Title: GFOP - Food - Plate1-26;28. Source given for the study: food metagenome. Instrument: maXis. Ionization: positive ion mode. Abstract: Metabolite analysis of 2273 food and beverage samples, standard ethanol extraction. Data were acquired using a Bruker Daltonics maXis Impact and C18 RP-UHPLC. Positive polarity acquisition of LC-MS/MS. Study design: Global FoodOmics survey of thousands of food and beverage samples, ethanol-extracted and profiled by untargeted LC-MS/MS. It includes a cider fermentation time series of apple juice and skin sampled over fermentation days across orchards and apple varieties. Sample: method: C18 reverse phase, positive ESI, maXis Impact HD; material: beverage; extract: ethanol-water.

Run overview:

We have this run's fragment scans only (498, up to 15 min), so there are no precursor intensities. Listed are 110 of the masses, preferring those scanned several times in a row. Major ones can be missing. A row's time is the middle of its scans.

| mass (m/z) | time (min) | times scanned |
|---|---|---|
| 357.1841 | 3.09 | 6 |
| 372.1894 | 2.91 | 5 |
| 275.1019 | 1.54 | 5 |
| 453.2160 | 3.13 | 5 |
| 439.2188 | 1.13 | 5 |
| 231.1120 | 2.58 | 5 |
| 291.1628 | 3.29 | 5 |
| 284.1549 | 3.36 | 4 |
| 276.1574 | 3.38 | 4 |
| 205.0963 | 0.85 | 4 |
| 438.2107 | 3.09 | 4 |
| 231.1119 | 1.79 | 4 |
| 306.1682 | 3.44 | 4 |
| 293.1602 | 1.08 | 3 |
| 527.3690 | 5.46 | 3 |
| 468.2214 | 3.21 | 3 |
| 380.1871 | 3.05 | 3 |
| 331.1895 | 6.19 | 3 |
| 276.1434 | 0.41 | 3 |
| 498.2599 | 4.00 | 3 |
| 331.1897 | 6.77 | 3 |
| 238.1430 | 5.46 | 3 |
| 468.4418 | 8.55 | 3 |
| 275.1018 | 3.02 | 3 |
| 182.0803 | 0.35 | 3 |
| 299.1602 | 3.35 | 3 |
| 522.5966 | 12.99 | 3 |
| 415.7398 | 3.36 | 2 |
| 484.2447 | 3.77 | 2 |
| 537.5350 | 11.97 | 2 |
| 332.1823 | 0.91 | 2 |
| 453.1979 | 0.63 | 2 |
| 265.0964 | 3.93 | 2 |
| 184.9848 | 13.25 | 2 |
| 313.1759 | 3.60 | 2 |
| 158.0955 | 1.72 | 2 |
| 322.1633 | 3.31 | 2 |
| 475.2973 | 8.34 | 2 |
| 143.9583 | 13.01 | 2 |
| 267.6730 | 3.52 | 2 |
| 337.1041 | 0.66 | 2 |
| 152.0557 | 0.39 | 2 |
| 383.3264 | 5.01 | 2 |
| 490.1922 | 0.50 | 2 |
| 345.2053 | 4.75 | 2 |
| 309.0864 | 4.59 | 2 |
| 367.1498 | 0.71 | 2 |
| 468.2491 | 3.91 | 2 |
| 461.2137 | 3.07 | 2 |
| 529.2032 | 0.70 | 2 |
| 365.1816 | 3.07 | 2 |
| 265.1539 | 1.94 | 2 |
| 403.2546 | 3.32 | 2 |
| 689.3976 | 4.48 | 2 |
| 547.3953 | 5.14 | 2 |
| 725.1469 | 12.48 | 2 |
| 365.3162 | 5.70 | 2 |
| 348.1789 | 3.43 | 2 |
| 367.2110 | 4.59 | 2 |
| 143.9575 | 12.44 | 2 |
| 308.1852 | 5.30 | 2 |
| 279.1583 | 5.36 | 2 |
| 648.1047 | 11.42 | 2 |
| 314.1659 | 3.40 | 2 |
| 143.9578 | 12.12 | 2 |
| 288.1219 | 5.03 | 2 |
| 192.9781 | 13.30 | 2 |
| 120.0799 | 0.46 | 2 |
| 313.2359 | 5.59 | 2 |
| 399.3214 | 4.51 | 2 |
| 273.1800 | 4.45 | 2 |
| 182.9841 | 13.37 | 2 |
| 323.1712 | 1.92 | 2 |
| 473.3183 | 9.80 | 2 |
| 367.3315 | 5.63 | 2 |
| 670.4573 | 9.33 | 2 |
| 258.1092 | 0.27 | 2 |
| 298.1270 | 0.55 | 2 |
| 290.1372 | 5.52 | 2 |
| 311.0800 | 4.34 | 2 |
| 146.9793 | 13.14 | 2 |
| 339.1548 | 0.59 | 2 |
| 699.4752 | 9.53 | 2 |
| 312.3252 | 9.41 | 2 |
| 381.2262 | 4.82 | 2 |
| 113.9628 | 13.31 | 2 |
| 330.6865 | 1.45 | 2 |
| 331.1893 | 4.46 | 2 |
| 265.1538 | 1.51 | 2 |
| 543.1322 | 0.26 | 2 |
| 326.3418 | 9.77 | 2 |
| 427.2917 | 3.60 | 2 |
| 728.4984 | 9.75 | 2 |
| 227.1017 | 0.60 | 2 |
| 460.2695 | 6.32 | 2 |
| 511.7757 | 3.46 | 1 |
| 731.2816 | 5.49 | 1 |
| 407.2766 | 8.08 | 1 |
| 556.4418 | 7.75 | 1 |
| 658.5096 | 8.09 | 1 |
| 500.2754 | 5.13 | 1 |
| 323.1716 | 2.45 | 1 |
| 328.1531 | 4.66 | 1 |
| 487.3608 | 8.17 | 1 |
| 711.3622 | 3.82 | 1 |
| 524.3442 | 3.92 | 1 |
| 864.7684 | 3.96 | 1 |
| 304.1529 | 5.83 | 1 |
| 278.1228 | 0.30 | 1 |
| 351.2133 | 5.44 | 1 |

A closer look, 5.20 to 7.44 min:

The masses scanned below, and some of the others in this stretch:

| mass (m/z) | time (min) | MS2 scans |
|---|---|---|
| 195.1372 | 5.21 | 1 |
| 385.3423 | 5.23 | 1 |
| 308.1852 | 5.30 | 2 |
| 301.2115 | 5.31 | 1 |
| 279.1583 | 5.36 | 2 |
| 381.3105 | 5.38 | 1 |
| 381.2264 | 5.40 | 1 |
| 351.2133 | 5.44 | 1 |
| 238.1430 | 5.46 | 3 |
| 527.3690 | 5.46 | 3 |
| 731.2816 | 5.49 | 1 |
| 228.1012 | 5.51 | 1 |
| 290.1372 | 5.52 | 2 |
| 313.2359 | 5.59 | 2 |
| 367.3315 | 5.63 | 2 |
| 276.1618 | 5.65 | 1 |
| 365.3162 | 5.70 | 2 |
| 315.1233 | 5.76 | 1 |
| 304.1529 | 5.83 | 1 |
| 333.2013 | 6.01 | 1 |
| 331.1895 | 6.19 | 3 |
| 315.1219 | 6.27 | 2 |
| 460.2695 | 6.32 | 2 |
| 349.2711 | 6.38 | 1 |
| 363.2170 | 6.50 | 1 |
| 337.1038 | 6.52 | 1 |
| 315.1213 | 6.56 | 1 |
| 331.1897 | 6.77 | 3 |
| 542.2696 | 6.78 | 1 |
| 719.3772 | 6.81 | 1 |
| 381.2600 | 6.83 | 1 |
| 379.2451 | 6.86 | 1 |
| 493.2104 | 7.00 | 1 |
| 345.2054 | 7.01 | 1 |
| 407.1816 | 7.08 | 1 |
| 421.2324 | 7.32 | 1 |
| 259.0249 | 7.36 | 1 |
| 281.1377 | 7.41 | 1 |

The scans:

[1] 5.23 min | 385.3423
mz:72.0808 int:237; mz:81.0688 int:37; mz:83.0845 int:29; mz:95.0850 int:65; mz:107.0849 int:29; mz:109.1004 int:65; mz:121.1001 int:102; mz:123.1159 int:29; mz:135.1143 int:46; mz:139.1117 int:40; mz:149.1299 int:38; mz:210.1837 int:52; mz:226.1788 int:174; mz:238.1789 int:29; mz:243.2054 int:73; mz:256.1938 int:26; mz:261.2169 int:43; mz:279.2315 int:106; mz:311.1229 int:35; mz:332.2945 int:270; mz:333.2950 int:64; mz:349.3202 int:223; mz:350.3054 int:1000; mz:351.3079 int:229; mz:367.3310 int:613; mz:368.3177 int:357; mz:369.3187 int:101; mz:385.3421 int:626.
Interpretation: Likely formula C22H44N2O3 ([M+H]+, ion C22H45N2O3+). (p = 0.99).
Peak assignments:
- m/z 72.0808 C4H10N+
- m/z 95.0850 C7H11+
- m/z 109.1004 C8H13+
- m/z 121.1001 C9H13+
- m/z 139.1117 C9H15O+
- m/z 210.1837 C13H24NO+ (C9H21NO2 lost)
- m/z 226.1788 C13H24NO2+ (C9H21NO lost)
- m/z 243.2054 C13H27N2O2+ (C9H18O lost)
- m/z 261.2169 C13H29N2O3+ (C9H16 lost)
- m/z 332.2945 C22H38NO+ (2 H2O + NH3 lost)
- m/z 349.3202 C22H41N2O+ (2 H2O lost)
- m/z 350.3054 C22H40NO2+ (H2O + NH3 lost)
- m/z 367.3310 C22H43N2O2+ (H2O lost)
- m/z 385.3421 precursor

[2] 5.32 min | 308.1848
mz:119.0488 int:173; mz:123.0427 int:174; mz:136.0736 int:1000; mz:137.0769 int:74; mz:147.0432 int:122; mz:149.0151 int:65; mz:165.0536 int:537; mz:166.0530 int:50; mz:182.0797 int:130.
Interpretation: C17H25NO4, seen as [M+H]+. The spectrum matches Tyr-C8:0, CCCCCCCC(=O)NC(Cc1ccc(O)cc1)C(=O)O (MSI level 2). Compound class: Organic acids and derivatives > Carboxylic acids and derivatives.
Peak assignments:
- m/z 119.0488 C8H7O+ (C9H19NO3 lost)
- m/z 123.0427 C7H7O2+ (C10H19NO2 lost)
- m/z 147.0432 C9H7O2+ (C8H19NO2 lost)
- m/z 165.0536 C9H9O3+ from *C(Cc1ccc(O)cc1)C(=O)O
- m/z 182.0797 C9H12NO3+ from *NC(Cc1ccc(O)cc1)C(=O)O

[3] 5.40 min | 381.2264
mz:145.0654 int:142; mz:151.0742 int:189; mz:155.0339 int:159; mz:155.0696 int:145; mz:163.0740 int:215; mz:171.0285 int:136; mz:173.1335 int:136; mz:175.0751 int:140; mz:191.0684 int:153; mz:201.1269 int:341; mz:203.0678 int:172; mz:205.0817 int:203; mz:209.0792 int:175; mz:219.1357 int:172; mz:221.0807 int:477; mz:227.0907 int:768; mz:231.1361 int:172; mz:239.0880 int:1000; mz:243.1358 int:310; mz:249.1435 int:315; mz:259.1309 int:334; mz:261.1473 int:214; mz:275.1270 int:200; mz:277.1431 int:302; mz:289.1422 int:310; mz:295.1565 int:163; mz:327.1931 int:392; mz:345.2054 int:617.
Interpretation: Likely formula C21H32O6 ([M+H]+, ion C21H33O6+). (p = 0.95).
Peak assignments:
- m/z 151.0742 C9H11O2+
- m/z 155.0339 C7H7O4+
- m/z 155.0696 C8H11O3+
- m/z 163.0740 C10H11O2+
- m/z 171.0285 C7H7O5+
- m/z 175.0751 C11H11O2+
- m/z 191.0684 C11H11O3+ (C10H22O3 lost)
- m/z 201.1269 C14H17O+ (C7H16O5 lost)
- m/z 203.0678 C12H11O3+
- m/z 209.0792 C11H13O4+ (C10H20O2 lost)
- m/z 219.1357 C14H19O2+ (C7H14O4 lost)
- m/z 221.0807 C12H13O4+ (C9H20O2 lost)
- m/z 227.0907 C11H15O5+ (C10H18O lost)
- m/z 231.1361 C15H19O2+ (C6H14O4 lost)
- m/z 261.1473 C16H21O3+ (C5H12O3 lost)
- m/z 277.1431 C16H21O4+ (C5H12O2 lost)
- m/z 327.1931 C21H27O3+ (3 H2O lost)
- m/z 345.2054 C21H29O4+ (2 H2O lost)

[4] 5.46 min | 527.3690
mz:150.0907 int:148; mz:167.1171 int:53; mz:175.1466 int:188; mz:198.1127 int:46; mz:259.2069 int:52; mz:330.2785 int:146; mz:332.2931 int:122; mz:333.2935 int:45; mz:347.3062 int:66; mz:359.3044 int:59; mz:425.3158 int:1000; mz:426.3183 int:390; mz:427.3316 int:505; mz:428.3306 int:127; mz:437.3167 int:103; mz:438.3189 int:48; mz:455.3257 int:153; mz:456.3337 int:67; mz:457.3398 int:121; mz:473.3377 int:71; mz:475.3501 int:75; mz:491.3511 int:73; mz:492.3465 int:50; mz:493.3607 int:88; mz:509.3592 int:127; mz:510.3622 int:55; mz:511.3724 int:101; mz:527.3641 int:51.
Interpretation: Likely formula C28H50N2O7 ([M+H]+, ion C28H51N2O7+). A better scan would help confirm this. (p = 0.79).
Peak assignments:
- m/z 150.0907 C9H12NO+
- m/z 167.1171 C9H15N2O+
- m/z 175.1466 C13H19+
- m/z 330.2785 C22H36NO+ (C6H15NO6 lost)
- m/z 332.2931 C22H38NO+ (C6H13NO6 lost)
- m/z 359.3044 C23H39N2O+ (C5H12O6 lost)
- m/z 425.3158 C27H41N2O2+
- m/z 427.3316 C27H43N2O2+
- m/z 437.3167 C21H45N2O7+ (C7H6 lost)
- m/z 455.3257 C28H43N2O3+
- m/z 527.3641 precursor

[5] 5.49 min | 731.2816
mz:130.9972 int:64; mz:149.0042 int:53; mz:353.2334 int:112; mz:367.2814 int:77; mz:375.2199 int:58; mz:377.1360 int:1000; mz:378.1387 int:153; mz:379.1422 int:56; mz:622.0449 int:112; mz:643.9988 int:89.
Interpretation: The ion is C42H44NaO10+. (p = 0.94).
Peak assignments:
- m/z 130.9972 C4H3O5+

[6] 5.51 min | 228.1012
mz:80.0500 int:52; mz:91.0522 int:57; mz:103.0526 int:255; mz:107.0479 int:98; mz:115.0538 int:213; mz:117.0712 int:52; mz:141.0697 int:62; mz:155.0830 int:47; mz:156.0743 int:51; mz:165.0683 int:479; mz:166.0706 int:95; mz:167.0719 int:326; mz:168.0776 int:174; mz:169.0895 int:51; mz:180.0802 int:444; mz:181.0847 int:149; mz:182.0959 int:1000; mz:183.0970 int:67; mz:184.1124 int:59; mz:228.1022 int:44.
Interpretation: Likely formula C14H13NO2 ([M+H]+, ion C14H14NO2+). (p = 0.98).
Peak assignments:
- m/z 80.0500 C5H6N+ (C9H8O2 lost)
- m/z 103.0526 C8H7+ (C6H7NO2 lost)
- m/z 107.0479 C7H7O+ (C7H7NO lost)
- m/z 115.0538 C9H7+ (C5H7NO2 lost)
- m/z 141.0697 C11H9+ (C3H5NO2 lost)
- m/z 165.0683 C13H9+ (CH5NO2 lost)
- m/z 167.0719 C12H9N+•
- m/z 180.0802 C13H10N+ (CH4O2 lost)
- m/z 182.0959 C13H12N+ (CH2O2 lost)
- m/z 228.1022 precursor

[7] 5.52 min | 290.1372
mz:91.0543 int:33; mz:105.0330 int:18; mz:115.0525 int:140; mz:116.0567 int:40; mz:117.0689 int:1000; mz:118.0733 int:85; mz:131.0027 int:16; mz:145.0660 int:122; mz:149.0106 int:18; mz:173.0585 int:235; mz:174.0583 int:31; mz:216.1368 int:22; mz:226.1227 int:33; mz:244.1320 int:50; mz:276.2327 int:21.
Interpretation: The ion is C16H20NO4+. (p = 1.00). Class: Carboxylic acids and derivatives.
Peak assignments:
- m/z 115.0525 C9H7+ (C7H13NO4 lost)
- m/z 117.0689 C9H9+ (C7H11NO4 lost)
- m/z 173.0585 C11H9O2+ (C5H11NO2 lost)
- m/z 244.1320 C15H18NO2+ (CH2O2 lost)

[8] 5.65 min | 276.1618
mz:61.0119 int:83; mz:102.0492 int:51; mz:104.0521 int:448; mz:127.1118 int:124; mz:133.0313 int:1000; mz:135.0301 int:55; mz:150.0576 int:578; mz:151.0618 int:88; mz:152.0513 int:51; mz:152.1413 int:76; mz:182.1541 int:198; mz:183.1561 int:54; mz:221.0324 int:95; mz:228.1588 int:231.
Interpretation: [M+H]+ of Met-C8:0 (C13H25NO3S); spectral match. CCCCCCCC(=O)NC(CCSC)C(=O)O.
Peak assignments:
- m/z 104.0521 C4H10NS+ (C9H16O3 lost)
- m/z 127.1118 C8H15O+ from *C(=O)CCCCCCC
- m/z 133.0313 C5H9O2S+ from *C(CCSC)C(=O)O
- m/z 150.0576 C5H12NO2S+ from *NC(CCSC)C(=O)O
- m/z 228.1588 C12H22NO3+ (CH4S lost)

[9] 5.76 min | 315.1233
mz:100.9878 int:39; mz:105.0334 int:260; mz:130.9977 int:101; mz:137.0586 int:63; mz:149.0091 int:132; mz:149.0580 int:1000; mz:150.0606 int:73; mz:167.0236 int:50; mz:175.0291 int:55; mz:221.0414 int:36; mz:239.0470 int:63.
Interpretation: [M+H]+ of C18H18O5: Diethylene glycol dibenzoate, O=C(OCCOCCOC(=O)c1ccccc1)c1ccccc1, or an isomer much like it. (p = 0.94).
Candidates for C18H18O5 [M+H]+, with the chance of each:
- 0.41 Diethylene glycol dibenzoate, O=C(OCCOCCOC(=O)c1ccccc1)c1ccccc1
- 0.59 something else
Peak assignments:
- m/z 105.0334 C7H5O+
- m/z 130.9977 C4H3O5+ (C14H16 lost)
- m/z 137.0586 C8H9O2+ (C10H10O3 lost)
- m/z 149.0580 C9H9O2+ (C9H10O3 lost)

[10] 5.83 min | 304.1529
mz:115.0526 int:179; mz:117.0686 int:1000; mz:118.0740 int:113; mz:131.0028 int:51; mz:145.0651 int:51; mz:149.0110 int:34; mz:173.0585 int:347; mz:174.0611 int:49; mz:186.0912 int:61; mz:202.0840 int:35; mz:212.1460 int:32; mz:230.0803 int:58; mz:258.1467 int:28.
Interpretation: The ion is C17H22NO4+. (p = 1.00). Class: Carboxylic acids and derivatives.
Peak assignments:
- m/z 115.0526 C9H7+ (C8H15NO4 lost)
- m/z 117.0686 C9H9+ (C8H13NO4 lost)
- m/z 173.0585 C11H9O2+ (C6H13NO2 lost)
- m/z 186.0912 C12H12NO+ (C5H10O3 lost)
- m/z 230.0803 C13H12NO3+ (C4H10O lost)

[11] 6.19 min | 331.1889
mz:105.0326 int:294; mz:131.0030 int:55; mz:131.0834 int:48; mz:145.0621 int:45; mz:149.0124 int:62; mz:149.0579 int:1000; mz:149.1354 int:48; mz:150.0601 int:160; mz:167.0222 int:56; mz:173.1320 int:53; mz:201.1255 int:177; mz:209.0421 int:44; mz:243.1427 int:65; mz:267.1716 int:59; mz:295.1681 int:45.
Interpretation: The ion is C20H27O4+. (p = 0.99).
Peak assignments:
- m/z 105.0326 C7H5O+
- m/z 149.0579 C9H9O2+ (C11H18O2 lost)
- m/z 173.1320 C13H17+ (C7H10O4 lost)
- m/z 201.1255 C14H17O+ (C6H10O3 lost)
- m/z 267.1716 C19H23O+ (CH2O2 + H2O lost)
- m/z 295.1681 C20H23O2+ (2 H2O lost)

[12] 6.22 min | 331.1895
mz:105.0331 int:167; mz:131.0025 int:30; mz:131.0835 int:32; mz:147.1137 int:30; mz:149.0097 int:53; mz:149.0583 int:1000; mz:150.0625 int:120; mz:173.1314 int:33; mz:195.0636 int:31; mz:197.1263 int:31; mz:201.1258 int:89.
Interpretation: The ion is C20H27O4+. (p = 0.99).
Peak assignments:
- m/z 105.0331 C7H5O+
- m/z 149.0583 C9H9O2+ (C11H18O2 lost)
- m/z 201.1258 C14H17O+ (C6H10O3 lost)

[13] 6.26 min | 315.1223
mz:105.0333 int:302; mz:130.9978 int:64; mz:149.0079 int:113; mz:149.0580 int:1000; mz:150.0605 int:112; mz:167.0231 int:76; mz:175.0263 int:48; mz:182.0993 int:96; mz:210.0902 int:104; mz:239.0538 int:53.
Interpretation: [M+H]+ of C18H18O5: Diethylene glycol dibenzoate, O=C(OCCOCCOC(=O)c1ccccc1)c1ccccc1, or an isomer much like it. (p = 0.93).
Candidates for C18H18O5 [M+H]+, with the chance of each:
- 0.41 Diethylene glycol dibenzoate, O=C(OCCOCCOC(=O)c1ccccc1)c1ccccc1
- 0.59 something else
Peak assignments:
- m/z 105.0333 C7H5O+
- m/z 149.0580 C9H9O2+ (C9H10O3 lost)

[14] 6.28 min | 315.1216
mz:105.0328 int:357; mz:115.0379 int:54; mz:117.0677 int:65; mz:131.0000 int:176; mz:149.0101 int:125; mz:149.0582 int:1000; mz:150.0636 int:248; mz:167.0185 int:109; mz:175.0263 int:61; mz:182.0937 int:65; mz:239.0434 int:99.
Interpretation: [M+H]+ of C18H18O5: Diethylene glycol dibenzoate, O=C(OCCOCCOC(=O)c1ccccc1)c1ccccc1, or an isomer much like it. (p = 0.94).
Candidates for C18H18O5 [M+H]+, with the chance of each:
- 0.41 Diethylene glycol dibenzoate, O=C(OCCOCCOC(=O)c1ccccc1)c1ccccc1
- 0.59 something else
Peak assignments:
- m/z 105.0328 C7H5O+
- m/z 115.0379 C5H7O3+
- m/z 149.0582 C9H9O2+ (C9H10O3 lost)

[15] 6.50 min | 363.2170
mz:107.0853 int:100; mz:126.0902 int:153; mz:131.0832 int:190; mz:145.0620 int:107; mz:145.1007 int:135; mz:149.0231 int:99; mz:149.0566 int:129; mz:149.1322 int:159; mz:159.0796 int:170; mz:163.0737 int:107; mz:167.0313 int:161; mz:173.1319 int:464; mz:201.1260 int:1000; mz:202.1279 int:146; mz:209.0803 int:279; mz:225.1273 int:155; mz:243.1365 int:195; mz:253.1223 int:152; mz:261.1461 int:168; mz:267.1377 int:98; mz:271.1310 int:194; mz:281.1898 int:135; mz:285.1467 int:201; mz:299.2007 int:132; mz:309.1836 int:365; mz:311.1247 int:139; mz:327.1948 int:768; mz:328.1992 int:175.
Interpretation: Likely formula C21H30O5 ([M+H]+, ion C21H31O5+). (p = 0.88).
Candidates for C21H30O5 [M+H]+, with the chance of each:
- 0.10 C=C(C)C1CC2(O)C(CC3C(=O)C(C(=O)CC(C)C)=C(O)C32O)C1(C)C
- 0.90 something else
Peak assignments:
- m/z 107.0853 C8H11+
- m/z 145.1007 C11H13+
- m/z 149.0231 C8H5O3+
- m/z 149.1322 C11H17+
- m/z 159.0796 C11H11O+
- m/z 163.0737 C10H11O2+
- m/z 173.1319 C13H17+ (C8H14O5 lost)
- m/z 201.1260 C14H17O+ (C7H14O4 lost)
- m/z 209.0803 C11H13O4+ (C10H18O lost)
- m/z 243.1365 C16H19O2+ (C5H12O3 lost)
- m/z 261.1461 C16H21O3+ (C5H10O2 lost)
- m/z 267.1377 C18H19O2+
- m/z 281.1898 C20H25O+
- m/z 285.1467 C18H21O3+
- m/z 299.2007 C20H27O2+ (CH2O2 + H2O lost)
- m/z 309.1836 C21H25O2+ (3 H2O lost)
- m/z 327.1948 C21H27O3+ (2 H2O lost)

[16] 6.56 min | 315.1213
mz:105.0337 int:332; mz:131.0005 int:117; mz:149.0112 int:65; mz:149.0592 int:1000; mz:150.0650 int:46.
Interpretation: [M+H]+ of C18H18O5: Diethylene glycol dibenzoate, O=C(OCCOCCOC(=O)c1ccccc1)c1ccccc1, or an isomer much like it. (p = 0.94).
Candidates for C18H18O5 [M+H]+, with the chance of each:
- 0.41 Diethylene glycol dibenzoate, O=C(OCCOCCOC(=O)c1ccccc1)c1ccccc1
- 0.59 something else
Peak assignments:
- m/z 105.0337 C7H5O+
- m/z 149.0592 C9H9O2+ (C9H10O3 lost)

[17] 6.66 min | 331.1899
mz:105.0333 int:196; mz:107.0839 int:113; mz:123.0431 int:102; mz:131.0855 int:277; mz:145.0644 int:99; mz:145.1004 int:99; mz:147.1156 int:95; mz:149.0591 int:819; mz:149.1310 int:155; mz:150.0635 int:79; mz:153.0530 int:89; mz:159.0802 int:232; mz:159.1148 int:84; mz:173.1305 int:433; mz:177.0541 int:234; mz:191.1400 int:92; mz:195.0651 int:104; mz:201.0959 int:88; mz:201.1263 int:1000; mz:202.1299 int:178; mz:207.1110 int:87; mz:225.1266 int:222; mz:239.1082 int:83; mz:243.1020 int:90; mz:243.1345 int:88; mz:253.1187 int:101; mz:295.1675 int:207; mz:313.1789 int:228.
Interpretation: Likely formula C20H26O4 ([M+H]+, ion C20H27O4+). (p = 0.75).
Peak assignments:
- m/z 105.0333 C7H5O+
- m/z 107.0839 C8H11+
- m/z 123.0431 C7H7O2+
- m/z 131.0855 C10H11+
- m/z 145.0644 C10H9O+ (C10H18O3 lost)
- m/z 145.1004 C11H13+ (C9H14O4 lost)
- m/z 147.1156 C11H15+ (C9H12O4 lost)
- m/z 149.0591 C9H9O2+ (C11H18O2 lost)
- m/z 149.1310 C11H17+ (C9H10O4 lost)
- m/z 153.0530 C8H9O3+ (C12H18O lost)
- m/z 159.0802 C11H11O+ (C9H16O3 lost)
- m/z 159.1148 C12H15+ (C8H12O4 lost)
- m/z 173.1305 C13H17+ (C7H10O4 lost)
- m/z 177.0541 C10H9O3+ (C10H18O lost)
- m/z 195.0651 C10H11O4+ (C10H16 lost)
- m/z 201.1263 C14H17O+ (C6H10O3 lost)
- m/z 225.1266 C16H17O+ (C4H10O3 lost)
- m/z 295.1675 C20H23O2+ (2 H2O lost)
- m/z 313.1789 C20H25O3+ (H2O lost)

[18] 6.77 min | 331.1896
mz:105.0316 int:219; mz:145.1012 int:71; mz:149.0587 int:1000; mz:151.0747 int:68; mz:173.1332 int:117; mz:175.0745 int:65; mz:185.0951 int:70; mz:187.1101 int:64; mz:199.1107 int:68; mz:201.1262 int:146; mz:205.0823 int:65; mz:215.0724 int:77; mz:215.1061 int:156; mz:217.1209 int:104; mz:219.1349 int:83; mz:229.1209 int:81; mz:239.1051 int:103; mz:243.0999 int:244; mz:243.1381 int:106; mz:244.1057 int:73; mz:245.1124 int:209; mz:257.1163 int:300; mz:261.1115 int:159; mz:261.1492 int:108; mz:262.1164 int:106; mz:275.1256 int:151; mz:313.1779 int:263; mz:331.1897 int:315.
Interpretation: The ion is C20H27O4+. (p = 0.99).
Candidates for C20H26O4 [M+H]+, with the chance of each:
- 0.10 CCC(=O)C1=C(O)C(C)(CC=C(C)C)C2=C(C=CC(C)(C)O2)C1=O
- 0.90 something else
Peak assignments:
- m/z 145.1012 C11H13+ (C9H14O4 lost)
- m/z 149.0587 C9H9O2+ (C11H18O2 lost)
- m/z 151.0747 C9H11O2+ (C11H16O2 lost)
- m/z 175.0745 C11H11O2+ (C9H16O2 lost)
- m/z 185.0951 C13H13O+ (C7H14O3 lost)
- m/z 187.1101 C13H15O+ (C7H12O3 lost)
- m/z 199.1107 C14H15O+ (C6H12O3 lost)
- m/z 201.1262 C14H17O+ (C6H10O3 lost)
- m/z 215.1061 C14H15O2+ (C6H12O2 lost)
- m/z 217.1209 C14H17O2+ (C6H10O2 lost)
- m/z 229.1209 C15H17O2+ (C5H10O2 lost)
- m/z 243.0999 C15H15O3+ (C5H12O lost)
- m/z 257.1163 C16H17O3+ (C4H10O lost)
- m/z 261.1115 C15H17O4+ (C5H10 lost)
- m/z 262.1164 C15H18O4+•
- m/z 275.1256 C16H19O4+ (C4H8 lost)
- m/z 313.1779 C20H25O3+ (H2O lost)
- m/z 331.1897 precursor

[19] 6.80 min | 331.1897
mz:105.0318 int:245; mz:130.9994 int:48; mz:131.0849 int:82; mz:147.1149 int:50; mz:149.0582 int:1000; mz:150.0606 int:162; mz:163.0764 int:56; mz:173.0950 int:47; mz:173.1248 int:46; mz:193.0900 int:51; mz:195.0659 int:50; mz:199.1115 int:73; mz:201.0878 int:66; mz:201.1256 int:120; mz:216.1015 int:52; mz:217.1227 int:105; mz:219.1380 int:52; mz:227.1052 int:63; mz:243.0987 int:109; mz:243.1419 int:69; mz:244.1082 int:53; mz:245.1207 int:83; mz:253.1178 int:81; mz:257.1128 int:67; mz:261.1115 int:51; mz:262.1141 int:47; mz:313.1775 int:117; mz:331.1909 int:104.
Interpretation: The ion is C20H27O4+. (p = 0.97).
Peak assignments:
- m/z 105.0318 C7H5O+
- m/z 131.0849 C10H11+
- m/z 147.1149 C11H15+ (C9H12O4 lost)
- m/z 149.0582 C9H9O2+ (C11H18O2 lost)
- m/z 173.0950 C12H13O+ (C8H14O3 lost)
- m/z 199.1115 C14H15O+ (C6H12O3 lost)
- m/z 201.1256 C14H17O+ (C6H10O3 lost)
- m/z 219.1380 C14H19O2+ (C6H8O2 lost)
- m/z 227.1052 C15H15O2+ (C5H12O2 lost)
- m/z 243.0987 C15H15O3+ (C5H12O lost)
- m/z 261.1115 C15H17O4+ (C5H10 lost)
- m/z 313.1775 C20H25O3+ (H2O lost)
- m/z 331.1909 precursor

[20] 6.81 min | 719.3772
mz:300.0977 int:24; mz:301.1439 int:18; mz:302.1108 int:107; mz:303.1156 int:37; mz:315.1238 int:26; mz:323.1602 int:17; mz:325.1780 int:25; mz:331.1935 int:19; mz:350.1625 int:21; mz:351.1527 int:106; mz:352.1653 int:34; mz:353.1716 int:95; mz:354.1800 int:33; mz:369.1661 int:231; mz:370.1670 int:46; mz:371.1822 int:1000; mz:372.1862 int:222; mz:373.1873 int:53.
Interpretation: Ion formula probably C40H56NaO10+. (p = 0.88). Class: Prenol lipids.
Peak assignments:
- m/z 351.1527 C20H24NaO4+

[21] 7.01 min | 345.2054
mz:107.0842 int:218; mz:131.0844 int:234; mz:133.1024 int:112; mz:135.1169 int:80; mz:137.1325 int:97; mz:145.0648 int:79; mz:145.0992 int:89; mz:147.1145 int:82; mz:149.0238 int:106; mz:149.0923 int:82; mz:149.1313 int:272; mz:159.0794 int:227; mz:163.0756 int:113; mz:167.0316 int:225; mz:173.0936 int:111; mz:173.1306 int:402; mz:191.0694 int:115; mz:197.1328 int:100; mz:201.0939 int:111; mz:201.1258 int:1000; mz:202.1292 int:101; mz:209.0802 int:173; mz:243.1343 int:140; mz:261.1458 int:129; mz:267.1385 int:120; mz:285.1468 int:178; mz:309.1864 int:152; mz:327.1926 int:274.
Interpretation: Likely formula C21H28O4 ([M+H]+, ion C21H29O4+). (p = 0.79).
Peak assignments:
- m/z 107.0842 C8H11+
- m/z 131.0844 C10H11+
- m/z 135.1169 C10H15+
- m/z 137.1325 C10H17+
- m/z 145.0648 C10H9O+
- m/z 145.0992 C11H13+
- m/z 149.1313 C11H17+ (C10H12O4 lost)
- m/z 159.0794 C11H11O+ (C10H18O3 lost)
- m/z 173.1306 C13H17+ (C8H12O4 lost)
- m/z 191.0694 C11H11O3+ (C10H18O lost)
- m/z 201.1258 C14H17O+ (C7H12O3 lost)
- m/z 209.0802 C11H13O4+ (C10H16 lost)
- m/z 261.1458 C16H21O3+ (C5H8O lost)
- m/z 285.1468 C18H21O3+ (C3H8O lost)
- m/z 327.1926 C21H27O3+ (H2O lost)

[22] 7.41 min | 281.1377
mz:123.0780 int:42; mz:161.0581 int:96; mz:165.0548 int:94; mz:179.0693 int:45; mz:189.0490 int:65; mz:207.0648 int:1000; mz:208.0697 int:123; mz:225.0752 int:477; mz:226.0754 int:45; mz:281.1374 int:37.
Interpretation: Likely formula C15H20O5 ([M+H]+, ion C15H21O5+). (p = 0.97).
Peak assignments:
- m/z 161.0581 C10H9O2+ (C5H12O3 lost)
- m/z 179.0693 C10H11O3+ (C5H10O2 lost)
- m/z 207.0648 C11H11O4+ (C4H10O lost)
- m/z 225.0752 C11H13O5+ (C4H8 lost)
- m/z 281.1374 precursor

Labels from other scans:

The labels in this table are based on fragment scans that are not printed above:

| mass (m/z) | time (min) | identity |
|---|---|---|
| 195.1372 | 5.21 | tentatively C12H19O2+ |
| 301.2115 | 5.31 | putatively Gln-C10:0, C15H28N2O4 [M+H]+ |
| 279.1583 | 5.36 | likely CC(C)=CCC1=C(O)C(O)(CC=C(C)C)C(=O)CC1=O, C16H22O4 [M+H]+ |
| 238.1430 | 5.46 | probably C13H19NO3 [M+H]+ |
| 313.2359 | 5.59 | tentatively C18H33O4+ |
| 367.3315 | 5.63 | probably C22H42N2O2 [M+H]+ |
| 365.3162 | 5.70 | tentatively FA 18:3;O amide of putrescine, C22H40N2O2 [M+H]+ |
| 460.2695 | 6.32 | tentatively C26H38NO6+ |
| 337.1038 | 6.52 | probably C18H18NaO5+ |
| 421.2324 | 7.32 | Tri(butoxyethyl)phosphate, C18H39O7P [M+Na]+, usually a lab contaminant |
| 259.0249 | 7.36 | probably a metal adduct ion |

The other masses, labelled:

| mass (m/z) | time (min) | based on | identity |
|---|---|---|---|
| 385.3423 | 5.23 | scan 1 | probably C22H44N2O3 [M+H]+ |
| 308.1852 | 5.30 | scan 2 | putatively Tyr-C8:0, C17H25NO4 [M+H]+ |
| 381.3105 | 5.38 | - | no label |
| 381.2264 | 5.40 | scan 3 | probably C21H32O6 [M+H]+ |
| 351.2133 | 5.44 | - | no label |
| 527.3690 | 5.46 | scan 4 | probably C28H50N2O7 [M+H]+ |
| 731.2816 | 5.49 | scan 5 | C42H44NaO10+ |
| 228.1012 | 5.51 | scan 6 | probably C14H13NO2 [M+H]+ |
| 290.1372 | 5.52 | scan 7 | C16H20NO4+ |
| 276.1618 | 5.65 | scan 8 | putatively Met-C8:0, C13H25NO3S [M+H]+ |
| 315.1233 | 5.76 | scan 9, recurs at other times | Diethylene glycol dibenzoate or an isomer, C18H18O5 [M+H]+, usually a lab contaminant (perhaps background, or a peak's tail) |
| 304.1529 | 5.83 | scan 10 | C17H22NO4+ |
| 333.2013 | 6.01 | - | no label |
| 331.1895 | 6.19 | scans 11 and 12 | C20H27O4+ |
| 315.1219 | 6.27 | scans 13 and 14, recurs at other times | Diethylene glycol dibenzoate or an isomer, C18H18O5 [M+H]+, usually a lab contaminant (perhaps background, or a peak's tail) |
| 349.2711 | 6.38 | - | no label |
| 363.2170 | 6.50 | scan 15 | probably C21H30O5 [M+H]+ |
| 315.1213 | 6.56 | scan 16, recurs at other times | Diethylene glycol dibenzoate or an isomer, C18H18O5 [M+H]+, usually a lab contaminant (perhaps background, or a peak's tail) |
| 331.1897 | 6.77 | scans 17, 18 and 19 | probably C20H26O4 [M+H]+ |
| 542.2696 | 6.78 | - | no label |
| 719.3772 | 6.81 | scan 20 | tentatively C40H56NaO10+ |
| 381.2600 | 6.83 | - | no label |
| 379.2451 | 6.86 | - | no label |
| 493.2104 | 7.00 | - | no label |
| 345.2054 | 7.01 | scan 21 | probably C21H28O4 [M+H]+ |
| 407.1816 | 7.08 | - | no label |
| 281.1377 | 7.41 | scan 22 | probably C15H20O5 [M+H]+ |